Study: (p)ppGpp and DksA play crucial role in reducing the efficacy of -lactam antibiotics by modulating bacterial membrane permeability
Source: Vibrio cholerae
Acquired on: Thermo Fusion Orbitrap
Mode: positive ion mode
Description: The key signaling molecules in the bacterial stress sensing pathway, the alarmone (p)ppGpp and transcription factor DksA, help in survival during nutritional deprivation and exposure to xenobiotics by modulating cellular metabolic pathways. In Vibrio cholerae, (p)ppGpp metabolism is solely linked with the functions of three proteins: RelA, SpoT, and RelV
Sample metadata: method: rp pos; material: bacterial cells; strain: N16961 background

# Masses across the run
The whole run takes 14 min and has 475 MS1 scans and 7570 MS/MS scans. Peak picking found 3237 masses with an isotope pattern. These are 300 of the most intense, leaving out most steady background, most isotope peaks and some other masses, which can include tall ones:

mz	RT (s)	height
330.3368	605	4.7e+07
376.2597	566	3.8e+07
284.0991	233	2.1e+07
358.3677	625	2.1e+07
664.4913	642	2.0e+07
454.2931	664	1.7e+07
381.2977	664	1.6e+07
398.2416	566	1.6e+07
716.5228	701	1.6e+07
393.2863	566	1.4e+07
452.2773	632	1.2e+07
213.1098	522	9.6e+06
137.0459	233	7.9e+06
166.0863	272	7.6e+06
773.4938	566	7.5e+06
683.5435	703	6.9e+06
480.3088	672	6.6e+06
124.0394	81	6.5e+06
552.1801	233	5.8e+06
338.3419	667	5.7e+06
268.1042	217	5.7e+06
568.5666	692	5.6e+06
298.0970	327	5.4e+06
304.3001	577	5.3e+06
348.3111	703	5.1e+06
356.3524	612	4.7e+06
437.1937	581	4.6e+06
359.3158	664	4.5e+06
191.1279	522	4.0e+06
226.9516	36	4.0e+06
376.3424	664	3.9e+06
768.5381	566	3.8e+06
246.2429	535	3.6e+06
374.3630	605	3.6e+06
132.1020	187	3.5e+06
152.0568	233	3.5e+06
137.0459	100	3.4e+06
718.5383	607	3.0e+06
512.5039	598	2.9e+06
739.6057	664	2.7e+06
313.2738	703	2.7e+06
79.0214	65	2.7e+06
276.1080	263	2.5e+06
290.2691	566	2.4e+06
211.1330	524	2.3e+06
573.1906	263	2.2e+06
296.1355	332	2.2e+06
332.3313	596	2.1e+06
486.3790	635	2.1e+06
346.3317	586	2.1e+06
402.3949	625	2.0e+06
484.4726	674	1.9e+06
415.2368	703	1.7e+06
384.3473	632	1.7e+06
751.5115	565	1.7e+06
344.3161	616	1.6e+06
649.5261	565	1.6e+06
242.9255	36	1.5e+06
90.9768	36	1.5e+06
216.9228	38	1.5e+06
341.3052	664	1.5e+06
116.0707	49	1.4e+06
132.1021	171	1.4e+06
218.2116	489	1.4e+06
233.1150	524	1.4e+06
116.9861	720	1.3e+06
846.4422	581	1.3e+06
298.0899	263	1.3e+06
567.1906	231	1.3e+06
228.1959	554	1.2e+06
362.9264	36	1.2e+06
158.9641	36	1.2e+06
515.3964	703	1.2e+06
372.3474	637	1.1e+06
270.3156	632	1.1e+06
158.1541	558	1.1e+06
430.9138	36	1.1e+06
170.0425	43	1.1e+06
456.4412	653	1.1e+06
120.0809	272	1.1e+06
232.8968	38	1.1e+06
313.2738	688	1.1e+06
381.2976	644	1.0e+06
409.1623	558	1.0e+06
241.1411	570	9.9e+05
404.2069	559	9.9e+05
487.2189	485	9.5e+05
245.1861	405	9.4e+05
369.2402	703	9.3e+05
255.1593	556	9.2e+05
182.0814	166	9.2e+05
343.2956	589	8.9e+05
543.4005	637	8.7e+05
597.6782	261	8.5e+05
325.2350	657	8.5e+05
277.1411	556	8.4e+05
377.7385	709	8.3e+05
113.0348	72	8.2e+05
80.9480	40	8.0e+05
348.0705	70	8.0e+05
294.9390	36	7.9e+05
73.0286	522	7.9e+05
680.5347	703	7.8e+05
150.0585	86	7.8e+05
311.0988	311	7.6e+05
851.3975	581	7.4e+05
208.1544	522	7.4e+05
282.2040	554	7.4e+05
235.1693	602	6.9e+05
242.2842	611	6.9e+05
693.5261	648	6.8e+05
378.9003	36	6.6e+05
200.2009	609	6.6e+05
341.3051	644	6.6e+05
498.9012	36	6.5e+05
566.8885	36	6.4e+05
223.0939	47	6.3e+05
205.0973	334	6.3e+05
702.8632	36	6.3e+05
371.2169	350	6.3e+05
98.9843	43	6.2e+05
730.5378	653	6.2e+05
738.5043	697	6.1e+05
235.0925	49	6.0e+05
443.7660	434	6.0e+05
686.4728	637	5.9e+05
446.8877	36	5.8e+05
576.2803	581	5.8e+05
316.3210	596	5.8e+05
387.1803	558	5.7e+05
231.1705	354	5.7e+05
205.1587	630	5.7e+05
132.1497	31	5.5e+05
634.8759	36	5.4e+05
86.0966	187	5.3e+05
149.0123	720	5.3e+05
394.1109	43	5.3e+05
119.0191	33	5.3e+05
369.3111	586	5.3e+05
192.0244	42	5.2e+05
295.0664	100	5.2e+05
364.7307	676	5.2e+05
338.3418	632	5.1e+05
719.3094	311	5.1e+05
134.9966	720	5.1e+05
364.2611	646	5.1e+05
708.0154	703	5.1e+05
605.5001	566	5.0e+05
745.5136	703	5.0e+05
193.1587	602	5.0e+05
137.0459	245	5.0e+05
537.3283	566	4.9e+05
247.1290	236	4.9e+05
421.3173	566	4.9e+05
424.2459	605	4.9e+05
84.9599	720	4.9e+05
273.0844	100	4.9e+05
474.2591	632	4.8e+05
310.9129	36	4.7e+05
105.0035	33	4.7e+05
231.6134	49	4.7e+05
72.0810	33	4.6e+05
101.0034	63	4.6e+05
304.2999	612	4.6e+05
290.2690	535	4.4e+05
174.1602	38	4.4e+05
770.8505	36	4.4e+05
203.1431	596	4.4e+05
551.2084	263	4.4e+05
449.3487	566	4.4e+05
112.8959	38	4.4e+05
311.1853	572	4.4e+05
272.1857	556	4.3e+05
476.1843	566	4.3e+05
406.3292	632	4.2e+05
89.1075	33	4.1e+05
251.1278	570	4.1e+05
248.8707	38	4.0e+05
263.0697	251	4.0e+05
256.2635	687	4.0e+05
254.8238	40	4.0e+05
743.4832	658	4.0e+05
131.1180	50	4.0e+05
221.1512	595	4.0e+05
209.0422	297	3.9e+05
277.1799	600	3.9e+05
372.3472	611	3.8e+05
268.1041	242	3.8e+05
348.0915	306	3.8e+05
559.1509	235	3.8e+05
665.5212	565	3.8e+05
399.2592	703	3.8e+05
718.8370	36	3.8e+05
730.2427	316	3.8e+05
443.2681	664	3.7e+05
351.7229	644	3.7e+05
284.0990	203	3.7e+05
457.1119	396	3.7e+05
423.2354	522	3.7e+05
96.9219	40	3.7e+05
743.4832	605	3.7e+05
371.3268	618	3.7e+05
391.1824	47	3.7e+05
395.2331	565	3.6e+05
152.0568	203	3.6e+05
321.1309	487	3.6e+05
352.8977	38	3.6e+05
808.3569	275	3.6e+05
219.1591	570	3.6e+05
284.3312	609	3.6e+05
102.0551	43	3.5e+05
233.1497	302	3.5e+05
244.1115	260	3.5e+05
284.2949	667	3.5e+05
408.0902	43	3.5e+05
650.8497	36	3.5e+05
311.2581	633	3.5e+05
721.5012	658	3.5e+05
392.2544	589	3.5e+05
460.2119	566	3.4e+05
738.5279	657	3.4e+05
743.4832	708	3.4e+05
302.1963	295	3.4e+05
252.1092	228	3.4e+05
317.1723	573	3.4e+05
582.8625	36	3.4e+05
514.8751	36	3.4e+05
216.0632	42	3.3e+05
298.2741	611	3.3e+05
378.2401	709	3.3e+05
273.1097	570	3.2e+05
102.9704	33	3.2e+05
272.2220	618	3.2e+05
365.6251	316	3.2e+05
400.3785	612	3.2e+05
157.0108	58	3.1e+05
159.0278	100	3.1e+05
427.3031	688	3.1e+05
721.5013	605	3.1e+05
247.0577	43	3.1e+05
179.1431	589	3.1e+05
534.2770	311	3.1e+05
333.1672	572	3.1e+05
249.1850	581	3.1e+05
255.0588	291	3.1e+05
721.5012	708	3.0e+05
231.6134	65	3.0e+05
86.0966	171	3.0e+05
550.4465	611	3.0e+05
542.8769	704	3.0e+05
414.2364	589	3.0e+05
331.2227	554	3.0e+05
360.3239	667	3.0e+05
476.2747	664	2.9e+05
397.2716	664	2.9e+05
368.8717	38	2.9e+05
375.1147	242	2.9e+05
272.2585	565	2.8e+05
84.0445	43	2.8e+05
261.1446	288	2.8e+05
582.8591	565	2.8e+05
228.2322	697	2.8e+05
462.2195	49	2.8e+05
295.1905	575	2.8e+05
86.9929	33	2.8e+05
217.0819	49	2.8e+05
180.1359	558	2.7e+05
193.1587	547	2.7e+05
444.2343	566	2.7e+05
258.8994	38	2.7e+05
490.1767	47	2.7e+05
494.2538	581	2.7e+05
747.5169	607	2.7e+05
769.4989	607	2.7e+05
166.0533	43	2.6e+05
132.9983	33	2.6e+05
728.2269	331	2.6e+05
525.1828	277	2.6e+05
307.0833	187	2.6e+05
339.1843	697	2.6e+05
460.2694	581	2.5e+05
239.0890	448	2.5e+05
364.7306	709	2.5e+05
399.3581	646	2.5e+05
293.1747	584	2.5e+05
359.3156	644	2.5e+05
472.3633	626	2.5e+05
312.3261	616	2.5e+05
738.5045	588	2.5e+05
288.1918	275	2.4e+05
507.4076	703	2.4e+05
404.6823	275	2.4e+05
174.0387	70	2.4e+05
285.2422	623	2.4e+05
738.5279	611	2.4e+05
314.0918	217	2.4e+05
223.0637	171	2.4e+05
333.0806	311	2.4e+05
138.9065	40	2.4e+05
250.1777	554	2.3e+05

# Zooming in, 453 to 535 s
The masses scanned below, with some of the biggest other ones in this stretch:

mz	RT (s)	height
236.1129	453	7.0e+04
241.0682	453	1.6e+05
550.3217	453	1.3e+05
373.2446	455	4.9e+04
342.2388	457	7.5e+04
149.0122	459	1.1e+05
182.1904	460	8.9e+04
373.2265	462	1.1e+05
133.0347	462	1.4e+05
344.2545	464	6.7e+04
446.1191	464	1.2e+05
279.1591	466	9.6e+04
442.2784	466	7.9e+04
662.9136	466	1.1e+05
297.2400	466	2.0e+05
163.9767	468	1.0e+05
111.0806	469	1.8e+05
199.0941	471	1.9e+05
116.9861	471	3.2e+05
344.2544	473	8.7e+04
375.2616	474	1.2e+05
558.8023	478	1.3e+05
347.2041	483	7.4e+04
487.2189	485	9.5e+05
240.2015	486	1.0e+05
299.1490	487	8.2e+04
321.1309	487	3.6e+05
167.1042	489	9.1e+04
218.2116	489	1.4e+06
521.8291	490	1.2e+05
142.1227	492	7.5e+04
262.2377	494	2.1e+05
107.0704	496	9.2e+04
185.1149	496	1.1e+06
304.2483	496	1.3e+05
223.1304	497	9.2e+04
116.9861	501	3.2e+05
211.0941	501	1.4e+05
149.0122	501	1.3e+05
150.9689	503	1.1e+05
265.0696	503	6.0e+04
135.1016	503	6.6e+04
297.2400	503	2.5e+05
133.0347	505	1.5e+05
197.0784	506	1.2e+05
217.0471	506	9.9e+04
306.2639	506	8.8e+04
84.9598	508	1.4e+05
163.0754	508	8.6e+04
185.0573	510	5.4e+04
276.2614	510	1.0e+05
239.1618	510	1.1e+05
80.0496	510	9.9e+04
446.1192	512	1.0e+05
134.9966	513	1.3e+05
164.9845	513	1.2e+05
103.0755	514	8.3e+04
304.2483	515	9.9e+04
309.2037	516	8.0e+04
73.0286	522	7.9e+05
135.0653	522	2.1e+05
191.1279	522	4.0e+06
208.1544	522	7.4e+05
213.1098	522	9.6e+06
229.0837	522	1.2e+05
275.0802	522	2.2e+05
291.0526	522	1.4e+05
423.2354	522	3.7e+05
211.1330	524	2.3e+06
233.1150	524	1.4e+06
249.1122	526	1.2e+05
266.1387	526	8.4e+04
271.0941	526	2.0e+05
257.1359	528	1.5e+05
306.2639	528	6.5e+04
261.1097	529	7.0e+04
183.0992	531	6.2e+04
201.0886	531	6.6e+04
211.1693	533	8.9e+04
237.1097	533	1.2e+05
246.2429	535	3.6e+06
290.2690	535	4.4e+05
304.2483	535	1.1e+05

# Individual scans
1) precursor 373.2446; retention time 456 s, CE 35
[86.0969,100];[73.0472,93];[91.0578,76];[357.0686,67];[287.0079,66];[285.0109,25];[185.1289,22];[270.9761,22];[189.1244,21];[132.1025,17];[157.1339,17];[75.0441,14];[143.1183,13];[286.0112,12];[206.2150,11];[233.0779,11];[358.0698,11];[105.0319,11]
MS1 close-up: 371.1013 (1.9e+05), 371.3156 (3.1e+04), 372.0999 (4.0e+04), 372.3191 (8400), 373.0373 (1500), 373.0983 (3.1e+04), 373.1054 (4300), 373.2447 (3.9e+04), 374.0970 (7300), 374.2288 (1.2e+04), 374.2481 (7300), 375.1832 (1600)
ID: Low-mass fragments fit 143.1183 C7H15N2O+, 132.1025 C6H14NO2+, 86.0969 C5H12N+, 75.0441 C3H7O2+. Formula: undetermined. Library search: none.

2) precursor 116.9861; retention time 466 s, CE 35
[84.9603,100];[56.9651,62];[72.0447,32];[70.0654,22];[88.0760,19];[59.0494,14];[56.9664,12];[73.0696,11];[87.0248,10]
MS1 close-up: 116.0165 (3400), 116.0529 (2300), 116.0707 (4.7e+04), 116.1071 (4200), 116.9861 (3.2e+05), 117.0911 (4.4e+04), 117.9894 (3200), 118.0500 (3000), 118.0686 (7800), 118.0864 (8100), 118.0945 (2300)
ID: Reads as inorganic or metal-containing ion. This scan alone may not settle the call. Confidence 0.78.

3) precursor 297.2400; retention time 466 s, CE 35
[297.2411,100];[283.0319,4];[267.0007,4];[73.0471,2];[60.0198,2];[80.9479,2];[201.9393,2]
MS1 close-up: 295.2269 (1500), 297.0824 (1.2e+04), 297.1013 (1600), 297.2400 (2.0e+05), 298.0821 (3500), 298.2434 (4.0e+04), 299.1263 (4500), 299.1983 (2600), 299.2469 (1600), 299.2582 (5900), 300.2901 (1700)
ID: Ion formula C16H34NaO3+; adduct and structure open. This ion alone may not settle the call.

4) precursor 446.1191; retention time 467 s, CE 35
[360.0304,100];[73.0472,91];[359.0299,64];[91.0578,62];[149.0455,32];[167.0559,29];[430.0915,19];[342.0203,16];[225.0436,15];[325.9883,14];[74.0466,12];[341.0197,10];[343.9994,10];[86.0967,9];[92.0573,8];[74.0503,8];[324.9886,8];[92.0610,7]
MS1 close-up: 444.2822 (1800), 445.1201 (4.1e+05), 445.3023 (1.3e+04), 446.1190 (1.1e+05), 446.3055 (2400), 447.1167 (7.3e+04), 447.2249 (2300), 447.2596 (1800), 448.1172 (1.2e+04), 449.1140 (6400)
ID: Reads as siloxane background ion. Confidence 0.95.

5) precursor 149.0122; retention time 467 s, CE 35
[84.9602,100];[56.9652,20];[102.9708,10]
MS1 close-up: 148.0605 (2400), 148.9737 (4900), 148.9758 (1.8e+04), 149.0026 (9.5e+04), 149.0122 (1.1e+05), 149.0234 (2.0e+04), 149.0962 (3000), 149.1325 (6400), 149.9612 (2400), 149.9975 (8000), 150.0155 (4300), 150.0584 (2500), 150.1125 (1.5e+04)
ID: Reads as calcium adduct ion (CaC3H9O4+). Confidence 0.96. The spectrum may be mixed.

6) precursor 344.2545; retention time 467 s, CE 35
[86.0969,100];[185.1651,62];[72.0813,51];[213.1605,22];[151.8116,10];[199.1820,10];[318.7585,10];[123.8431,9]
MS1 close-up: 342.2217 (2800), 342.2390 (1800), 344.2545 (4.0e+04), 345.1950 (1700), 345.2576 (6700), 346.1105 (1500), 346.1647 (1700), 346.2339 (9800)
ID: Likely formula C17H33N3O4 ([M+H]+, ion C17H34N3O4+). Confidence 0.97. Class: Polypeptides.
Peak assignments: 213.1605 C11H21N2O2+ | 199.1820 C11H23N2O+ | 185.1651 C10H21N2O+ | 86.0969 C5H12N+ | 72.0813 C4H10N+
Ranked candidates for C17H33N3O4 [M+H]+: Val-Ile-Ile, CCC(C)C(NC(=O)C(NC(=O)C(N)C(C)C)C(C)CC)C(=O)O, p=0.06 | Val-Ile-Leu, CCC(C)C(NC(=O)C(N)C(C)C)C(=O)NC(CC(C)C)C(=O)O, p=0.04 | Val-Leu-Ile, CCC(C)C(NC(=O)C(CC(C)C)NC(=O)C(N)C(C)C)C(=O)O, p=0.03 | not listed, p=0.87

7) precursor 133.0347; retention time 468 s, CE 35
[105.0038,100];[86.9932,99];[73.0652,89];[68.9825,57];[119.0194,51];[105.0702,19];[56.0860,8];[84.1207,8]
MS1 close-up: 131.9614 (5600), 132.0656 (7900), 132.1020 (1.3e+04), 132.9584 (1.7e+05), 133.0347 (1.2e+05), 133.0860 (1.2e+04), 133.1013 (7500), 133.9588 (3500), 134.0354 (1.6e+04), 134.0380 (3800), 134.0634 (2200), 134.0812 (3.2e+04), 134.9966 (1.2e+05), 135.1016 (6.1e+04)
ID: Reads as magnesium adduct ion (MgC3H9O4+). Confidence 0.97. The spectrum may be mixed.

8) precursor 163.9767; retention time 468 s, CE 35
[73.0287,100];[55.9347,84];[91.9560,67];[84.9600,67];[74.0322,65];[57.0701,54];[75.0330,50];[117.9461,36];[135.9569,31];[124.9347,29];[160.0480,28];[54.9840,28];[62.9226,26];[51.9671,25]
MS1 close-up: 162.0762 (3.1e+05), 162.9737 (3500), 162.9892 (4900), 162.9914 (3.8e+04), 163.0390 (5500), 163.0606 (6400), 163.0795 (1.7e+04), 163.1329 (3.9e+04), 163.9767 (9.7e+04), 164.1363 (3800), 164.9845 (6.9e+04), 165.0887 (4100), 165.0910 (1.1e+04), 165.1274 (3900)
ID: Reads as iron adduct ion (FeC3H8O4+). Confidence 0.85.

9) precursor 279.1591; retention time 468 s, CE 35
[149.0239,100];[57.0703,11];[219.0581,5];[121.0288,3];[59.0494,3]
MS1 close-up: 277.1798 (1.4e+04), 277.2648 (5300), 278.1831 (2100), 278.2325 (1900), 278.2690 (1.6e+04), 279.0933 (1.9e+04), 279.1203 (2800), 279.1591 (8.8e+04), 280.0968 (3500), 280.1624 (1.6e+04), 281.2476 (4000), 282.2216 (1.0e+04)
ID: [M+H]+ of C16H22O4; probably Dibutyl phthalate, CCCCOC(=O)c1ccccc1C(=O)OCCCC or a near isomer. Confidence 0.82. Class: Benzene and substituted derivatives.
Peak assignments: 149.0239 C8H5O3+ | 57.0703 C4H9+

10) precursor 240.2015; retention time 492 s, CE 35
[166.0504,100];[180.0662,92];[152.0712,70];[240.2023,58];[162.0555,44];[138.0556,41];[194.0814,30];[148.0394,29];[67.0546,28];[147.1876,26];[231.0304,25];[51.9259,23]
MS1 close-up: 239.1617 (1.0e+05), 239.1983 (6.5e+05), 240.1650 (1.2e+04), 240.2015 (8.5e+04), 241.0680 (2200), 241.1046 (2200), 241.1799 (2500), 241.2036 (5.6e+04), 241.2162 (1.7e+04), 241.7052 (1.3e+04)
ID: Formula: undetermined. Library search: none.

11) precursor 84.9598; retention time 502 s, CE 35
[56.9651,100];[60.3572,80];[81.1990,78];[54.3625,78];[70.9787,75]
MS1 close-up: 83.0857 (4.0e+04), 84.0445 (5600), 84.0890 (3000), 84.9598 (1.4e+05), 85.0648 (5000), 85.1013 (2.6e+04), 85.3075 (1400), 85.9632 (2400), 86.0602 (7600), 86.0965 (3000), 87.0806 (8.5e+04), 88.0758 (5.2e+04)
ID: Reads as calcium adduct ion (CaCHO2+). Confidence 0.93.

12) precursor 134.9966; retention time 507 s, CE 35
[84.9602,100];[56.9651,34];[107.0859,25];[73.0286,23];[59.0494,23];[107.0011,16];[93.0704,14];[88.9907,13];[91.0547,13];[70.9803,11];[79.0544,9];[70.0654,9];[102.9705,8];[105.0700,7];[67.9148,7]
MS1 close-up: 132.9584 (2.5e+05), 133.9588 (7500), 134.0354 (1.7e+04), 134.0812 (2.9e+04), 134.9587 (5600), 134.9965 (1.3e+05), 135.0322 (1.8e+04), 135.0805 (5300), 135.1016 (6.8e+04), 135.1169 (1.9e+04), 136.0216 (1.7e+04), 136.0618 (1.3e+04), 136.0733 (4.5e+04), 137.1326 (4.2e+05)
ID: Reads as calcium adduct ion (CaC2H7O4+). Confidence 0.78.

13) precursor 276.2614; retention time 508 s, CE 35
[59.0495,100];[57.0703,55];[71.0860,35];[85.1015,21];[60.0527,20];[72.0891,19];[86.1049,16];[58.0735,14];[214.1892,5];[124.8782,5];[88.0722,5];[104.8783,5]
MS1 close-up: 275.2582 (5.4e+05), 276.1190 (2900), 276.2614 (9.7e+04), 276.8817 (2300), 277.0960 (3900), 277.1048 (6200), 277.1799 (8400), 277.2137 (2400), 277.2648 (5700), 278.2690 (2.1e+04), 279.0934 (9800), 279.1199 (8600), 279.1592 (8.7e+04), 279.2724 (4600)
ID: Likely formula C16H34O3 ([M+H]+, ion C16H35O3+). What was isolated is the M+1 isotope of that ion. Confidence 0.92.

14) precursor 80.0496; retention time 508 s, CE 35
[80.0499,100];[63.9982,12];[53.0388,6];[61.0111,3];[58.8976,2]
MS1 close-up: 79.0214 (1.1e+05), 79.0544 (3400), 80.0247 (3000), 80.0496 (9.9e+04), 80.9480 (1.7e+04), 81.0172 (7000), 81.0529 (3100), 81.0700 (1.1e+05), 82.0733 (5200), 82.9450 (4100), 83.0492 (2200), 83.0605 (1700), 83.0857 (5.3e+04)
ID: Tentative composition C5H6N+.

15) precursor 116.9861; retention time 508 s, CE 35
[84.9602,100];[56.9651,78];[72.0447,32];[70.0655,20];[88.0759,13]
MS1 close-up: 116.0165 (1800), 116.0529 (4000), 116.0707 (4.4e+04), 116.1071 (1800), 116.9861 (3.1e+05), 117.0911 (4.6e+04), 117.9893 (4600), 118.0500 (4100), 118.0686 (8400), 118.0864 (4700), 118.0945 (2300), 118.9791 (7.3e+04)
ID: Reads as inorganic or metal-containing ion. This scan alone may not settle the call. Confidence 0.78.

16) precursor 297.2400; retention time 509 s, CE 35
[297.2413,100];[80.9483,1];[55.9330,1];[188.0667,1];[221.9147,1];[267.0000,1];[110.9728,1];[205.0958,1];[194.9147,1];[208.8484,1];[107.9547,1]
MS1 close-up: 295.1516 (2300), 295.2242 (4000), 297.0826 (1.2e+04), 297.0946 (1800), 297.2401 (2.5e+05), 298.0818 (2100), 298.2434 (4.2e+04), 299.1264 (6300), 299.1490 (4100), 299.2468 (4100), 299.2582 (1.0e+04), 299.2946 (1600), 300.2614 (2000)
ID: Ion formula C16H34NaO3+; adduct and structure open. This ion alone may not settle the call.

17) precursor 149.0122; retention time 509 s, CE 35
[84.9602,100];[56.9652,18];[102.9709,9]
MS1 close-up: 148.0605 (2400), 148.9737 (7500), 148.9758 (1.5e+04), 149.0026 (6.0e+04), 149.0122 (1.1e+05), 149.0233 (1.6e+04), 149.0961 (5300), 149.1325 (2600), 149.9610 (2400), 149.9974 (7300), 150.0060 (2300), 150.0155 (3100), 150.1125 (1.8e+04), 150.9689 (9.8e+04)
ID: Reads as calcium adduct ion (CaC3H9O4+). Confidence 0.96.

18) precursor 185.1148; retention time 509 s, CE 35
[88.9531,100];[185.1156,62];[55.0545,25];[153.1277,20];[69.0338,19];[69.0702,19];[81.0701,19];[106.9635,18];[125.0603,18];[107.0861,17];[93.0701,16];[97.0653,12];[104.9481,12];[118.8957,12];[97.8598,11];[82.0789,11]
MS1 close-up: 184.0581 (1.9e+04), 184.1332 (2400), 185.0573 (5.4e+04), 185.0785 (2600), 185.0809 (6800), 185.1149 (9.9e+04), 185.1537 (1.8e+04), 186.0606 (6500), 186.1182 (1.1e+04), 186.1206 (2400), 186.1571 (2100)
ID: Tentative composition C8H18NaO3+.

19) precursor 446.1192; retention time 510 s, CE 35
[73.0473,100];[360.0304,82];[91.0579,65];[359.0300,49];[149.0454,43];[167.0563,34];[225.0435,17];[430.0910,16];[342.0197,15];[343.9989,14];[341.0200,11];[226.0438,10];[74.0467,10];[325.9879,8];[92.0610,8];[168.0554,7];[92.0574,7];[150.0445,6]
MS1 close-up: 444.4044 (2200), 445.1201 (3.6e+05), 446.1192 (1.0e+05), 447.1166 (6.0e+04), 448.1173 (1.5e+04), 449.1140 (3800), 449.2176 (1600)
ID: Reads as siloxane background ion. Confidence 0.95.

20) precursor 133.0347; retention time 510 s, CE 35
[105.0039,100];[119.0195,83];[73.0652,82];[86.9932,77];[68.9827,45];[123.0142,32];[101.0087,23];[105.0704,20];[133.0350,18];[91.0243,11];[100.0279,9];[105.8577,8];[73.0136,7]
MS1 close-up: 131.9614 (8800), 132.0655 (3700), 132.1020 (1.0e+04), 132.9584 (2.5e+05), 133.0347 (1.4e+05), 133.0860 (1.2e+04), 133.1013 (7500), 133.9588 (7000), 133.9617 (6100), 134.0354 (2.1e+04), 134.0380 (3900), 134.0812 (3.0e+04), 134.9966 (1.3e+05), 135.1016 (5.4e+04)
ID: Reads as magnesium adduct ion (MgC3H9O4+). Confidence 0.97. The spectrum may be mixed.

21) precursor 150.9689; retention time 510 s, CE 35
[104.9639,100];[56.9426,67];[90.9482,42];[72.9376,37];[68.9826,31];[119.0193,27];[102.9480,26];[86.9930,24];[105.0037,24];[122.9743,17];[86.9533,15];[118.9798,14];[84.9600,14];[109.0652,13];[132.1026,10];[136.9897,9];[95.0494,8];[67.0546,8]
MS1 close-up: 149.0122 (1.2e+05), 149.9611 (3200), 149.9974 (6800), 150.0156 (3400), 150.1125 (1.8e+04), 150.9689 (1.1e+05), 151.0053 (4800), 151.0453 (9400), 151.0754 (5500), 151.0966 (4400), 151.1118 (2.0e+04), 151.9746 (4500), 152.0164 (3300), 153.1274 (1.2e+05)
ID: Reads as inorganic or metal-containing ion. Confidence 0.80.

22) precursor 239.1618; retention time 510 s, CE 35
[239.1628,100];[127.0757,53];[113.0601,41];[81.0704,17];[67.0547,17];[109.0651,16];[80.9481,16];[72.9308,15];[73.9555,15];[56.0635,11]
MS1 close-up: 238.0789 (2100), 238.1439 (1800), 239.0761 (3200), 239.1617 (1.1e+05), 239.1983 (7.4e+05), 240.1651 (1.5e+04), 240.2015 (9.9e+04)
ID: Tentative formulas, best first: C12H24NaO3+ 0.28. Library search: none. The spectrum may be mixed.

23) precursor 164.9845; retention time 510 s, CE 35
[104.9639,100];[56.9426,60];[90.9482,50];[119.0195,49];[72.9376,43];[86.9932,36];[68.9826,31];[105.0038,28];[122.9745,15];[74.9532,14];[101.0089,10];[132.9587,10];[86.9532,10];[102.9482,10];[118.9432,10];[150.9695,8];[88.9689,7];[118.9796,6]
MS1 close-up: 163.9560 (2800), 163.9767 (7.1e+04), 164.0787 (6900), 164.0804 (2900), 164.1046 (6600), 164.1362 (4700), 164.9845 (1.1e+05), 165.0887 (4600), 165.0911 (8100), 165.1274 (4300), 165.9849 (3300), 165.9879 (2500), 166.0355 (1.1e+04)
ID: Reads as inorganic or metal-containing ion. Confidence 0.80.

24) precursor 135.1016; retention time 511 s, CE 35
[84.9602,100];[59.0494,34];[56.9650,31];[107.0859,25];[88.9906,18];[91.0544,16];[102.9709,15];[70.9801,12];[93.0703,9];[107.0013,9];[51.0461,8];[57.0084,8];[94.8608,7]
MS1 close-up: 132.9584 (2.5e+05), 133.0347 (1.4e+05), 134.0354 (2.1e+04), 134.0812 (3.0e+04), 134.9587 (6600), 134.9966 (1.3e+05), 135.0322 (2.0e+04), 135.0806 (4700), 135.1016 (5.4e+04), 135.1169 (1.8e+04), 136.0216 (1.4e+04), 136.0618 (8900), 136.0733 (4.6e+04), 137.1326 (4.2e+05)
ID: Tentative composition C6H15O3+. Some main peaks are unassigned, so the spectrum may be mixed. The spectrum may be mixed.

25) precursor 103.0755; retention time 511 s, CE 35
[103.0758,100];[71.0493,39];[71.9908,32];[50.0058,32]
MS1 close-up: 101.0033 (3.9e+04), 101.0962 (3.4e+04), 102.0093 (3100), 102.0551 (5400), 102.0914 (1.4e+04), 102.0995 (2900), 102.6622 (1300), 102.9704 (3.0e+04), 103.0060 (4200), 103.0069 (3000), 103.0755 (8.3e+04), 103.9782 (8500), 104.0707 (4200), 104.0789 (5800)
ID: Likely formula C5H10O2 ([M+H]+, ion C5H11O2+).

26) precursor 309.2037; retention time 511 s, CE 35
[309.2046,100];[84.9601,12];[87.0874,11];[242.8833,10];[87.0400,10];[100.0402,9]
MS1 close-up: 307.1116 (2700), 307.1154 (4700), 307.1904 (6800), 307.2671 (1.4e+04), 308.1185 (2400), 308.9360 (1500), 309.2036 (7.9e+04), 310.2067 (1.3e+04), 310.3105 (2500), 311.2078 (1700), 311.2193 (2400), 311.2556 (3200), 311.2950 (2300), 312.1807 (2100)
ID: Ion formula C16H30NaO4+; adduct and structure open. This ion alone may not settle the call.

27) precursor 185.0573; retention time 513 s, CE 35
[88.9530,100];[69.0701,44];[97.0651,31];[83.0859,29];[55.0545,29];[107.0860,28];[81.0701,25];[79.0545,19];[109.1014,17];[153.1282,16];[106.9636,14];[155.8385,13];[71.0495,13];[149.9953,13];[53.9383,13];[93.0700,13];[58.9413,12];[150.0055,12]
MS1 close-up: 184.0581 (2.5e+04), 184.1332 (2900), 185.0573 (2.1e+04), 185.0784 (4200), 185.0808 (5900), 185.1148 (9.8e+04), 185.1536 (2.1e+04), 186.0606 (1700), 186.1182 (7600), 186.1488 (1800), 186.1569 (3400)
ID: Ion formula C10H10NaO2+; adduct and structure open. This ion alone may not settle the call. Some main peaks are unassigned, so the spectrum may be mixed. The spectrum may be mixed.

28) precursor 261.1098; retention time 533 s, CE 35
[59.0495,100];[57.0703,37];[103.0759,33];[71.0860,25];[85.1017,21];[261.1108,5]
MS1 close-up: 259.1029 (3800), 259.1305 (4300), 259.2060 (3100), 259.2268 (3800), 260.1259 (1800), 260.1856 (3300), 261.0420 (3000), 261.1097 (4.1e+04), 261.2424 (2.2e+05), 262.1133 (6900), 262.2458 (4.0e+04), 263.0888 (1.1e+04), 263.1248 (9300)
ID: Low-mass fragments fit 103.0759 C5H11O2+, 85.1017 C6H13+, 71.0860 C5H11+, 59.0495 C3H7O+, 57.0703 C4H9+. Tentative formulas, best first: C13H18NaO4+ 0.17. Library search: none. The spectrum may be mixed.

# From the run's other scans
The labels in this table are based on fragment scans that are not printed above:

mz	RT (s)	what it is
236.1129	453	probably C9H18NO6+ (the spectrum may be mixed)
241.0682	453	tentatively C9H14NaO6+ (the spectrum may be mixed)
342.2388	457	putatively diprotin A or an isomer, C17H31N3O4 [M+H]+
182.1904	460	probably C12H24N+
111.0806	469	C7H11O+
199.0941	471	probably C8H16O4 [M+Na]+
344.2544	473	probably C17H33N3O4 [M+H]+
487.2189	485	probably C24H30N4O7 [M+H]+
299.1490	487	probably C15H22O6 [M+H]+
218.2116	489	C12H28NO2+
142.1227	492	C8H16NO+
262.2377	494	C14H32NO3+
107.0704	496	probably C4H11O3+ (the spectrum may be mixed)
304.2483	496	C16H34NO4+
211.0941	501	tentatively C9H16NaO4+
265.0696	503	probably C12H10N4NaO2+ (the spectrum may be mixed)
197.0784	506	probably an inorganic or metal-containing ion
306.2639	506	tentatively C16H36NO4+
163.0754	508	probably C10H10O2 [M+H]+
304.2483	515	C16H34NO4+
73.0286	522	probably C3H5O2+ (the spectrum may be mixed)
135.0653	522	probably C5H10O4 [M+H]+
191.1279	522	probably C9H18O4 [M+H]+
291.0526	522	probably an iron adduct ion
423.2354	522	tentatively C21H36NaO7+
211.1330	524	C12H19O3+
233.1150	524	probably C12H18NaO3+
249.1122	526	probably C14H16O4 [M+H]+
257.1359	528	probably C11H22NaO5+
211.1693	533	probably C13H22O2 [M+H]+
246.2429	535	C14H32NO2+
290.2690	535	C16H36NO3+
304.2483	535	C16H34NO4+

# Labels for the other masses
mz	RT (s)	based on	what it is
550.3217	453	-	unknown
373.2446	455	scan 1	unknown
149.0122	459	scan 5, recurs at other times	probably a calcium adduct ion (perhaps background, or a peak's tail)
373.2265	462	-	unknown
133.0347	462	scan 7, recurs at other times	probably a magnesium adduct ion (perhaps background, or a peak's tail)
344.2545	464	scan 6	probably C17H33N3O4 [M+H]+
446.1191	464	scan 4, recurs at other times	probably a siloxane background ion (perhaps background, or a peak's tail)
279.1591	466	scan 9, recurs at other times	likely Dibutyl phthalate or an isomer, C16H22O4 [M+H]+, usually a lab contaminant (perhaps background, or a peak's tail)
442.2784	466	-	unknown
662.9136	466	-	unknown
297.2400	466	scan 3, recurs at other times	probably C16H34NaO3+ (perhaps background, or a peak's tail)
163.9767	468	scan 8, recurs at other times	probably an iron adduct ion (perhaps background, or a peak's tail)
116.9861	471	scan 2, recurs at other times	probably an inorganic or metal-containing ion (perhaps background, or a peak's tail)
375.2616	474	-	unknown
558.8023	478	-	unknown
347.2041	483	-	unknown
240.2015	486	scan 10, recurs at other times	unknown (perhaps background, or a peak's tail)
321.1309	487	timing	probably [M+Na]+ of the molecule that gives 299.1490 (C15H22O6)
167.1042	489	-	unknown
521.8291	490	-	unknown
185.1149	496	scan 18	tentatively C8H18NaO3+
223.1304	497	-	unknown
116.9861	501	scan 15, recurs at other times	probably an inorganic or metal-containing ion (perhaps background, or a peak's tail)
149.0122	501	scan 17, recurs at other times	probably a calcium adduct ion (perhaps background, or a peak's tail)
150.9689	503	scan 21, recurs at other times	probably an inorganic or metal-containing ion (perhaps background, or a peak's tail)
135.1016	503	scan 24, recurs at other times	tentatively C6H15O3+ (the spectrum may be mixed) (perhaps background, or a peak's tail)
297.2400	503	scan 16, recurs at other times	probably C16H34NaO3+ (perhaps background, or a peak's tail)
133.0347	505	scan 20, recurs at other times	probably a magnesium adduct ion (perhaps background, or a peak's tail)
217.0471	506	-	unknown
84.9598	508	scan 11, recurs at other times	probably a calcium adduct ion (perhaps background, or a peak's tail)
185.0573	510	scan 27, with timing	probably [M+Na]+ of the molecule that gives 163.0754 (C10H10O2)
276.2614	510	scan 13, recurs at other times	perhaps an isotope peak of C16H35O3+ (perhaps background, or a peak's tail)
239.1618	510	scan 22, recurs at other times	unknown (perhaps background, or a peak's tail)
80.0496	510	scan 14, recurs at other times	tentatively C5H6N+ (perhaps background, or a peak's tail)
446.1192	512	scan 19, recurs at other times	probably a siloxane background ion (perhaps background, or a peak's tail)
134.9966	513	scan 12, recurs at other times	probably a calcium adduct ion (perhaps background, or a peak's tail)
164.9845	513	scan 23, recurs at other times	probably an inorganic or metal-containing ion (perhaps background, or a peak's tail)
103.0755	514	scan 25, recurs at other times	probably C5H10O2 [M+H]+ (perhaps background, or a peak's tail)
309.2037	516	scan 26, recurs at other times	probably C16H30NaO4+ (perhaps background, or a peak's tail)
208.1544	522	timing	probably [M+NH4]+ of the molecule that gives 191.1279 (C9H18O4)
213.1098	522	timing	probably [M+Na]+ of the molecule that gives 191.1279 (C9H18O4)
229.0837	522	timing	probably [M+K]+ of the molecule that gives 191.1279 (C9H18O4)
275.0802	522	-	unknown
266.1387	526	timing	probably [M+NH4]+ of the molecule that gives 249.1122 (C14H16O4)
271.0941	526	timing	probably [M+Na]+ of the molecule that gives 249.1122 (C14H16O4)
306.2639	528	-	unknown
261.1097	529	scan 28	unknown
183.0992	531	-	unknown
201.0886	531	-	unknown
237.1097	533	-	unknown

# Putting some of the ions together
- At 487 s, 2 masses probably come from one molecule, C15H22O6: 299.1490 [M+H]+ and 321.1309 [M+Na]+.
- At 508 s, 2 masses probably come from one molecule, C10H10O2: 163.0754 [M+H]+ and 185.0573 [M+Na]+.
- At 522 s, 4 masses probably come from one molecule, C9H18O4: 191.1279 [M+H]+, 213.1098 [M+Na]+, 208.1544 [M+NH4]+ and 229.0837 [M+K]+.
- At 526 s, 3 masses probably come from one molecule, C14H16O4: 249.1122 [M+H]+, 271.0941 [M+Na]+ and 266.1387 [M+NH4]+.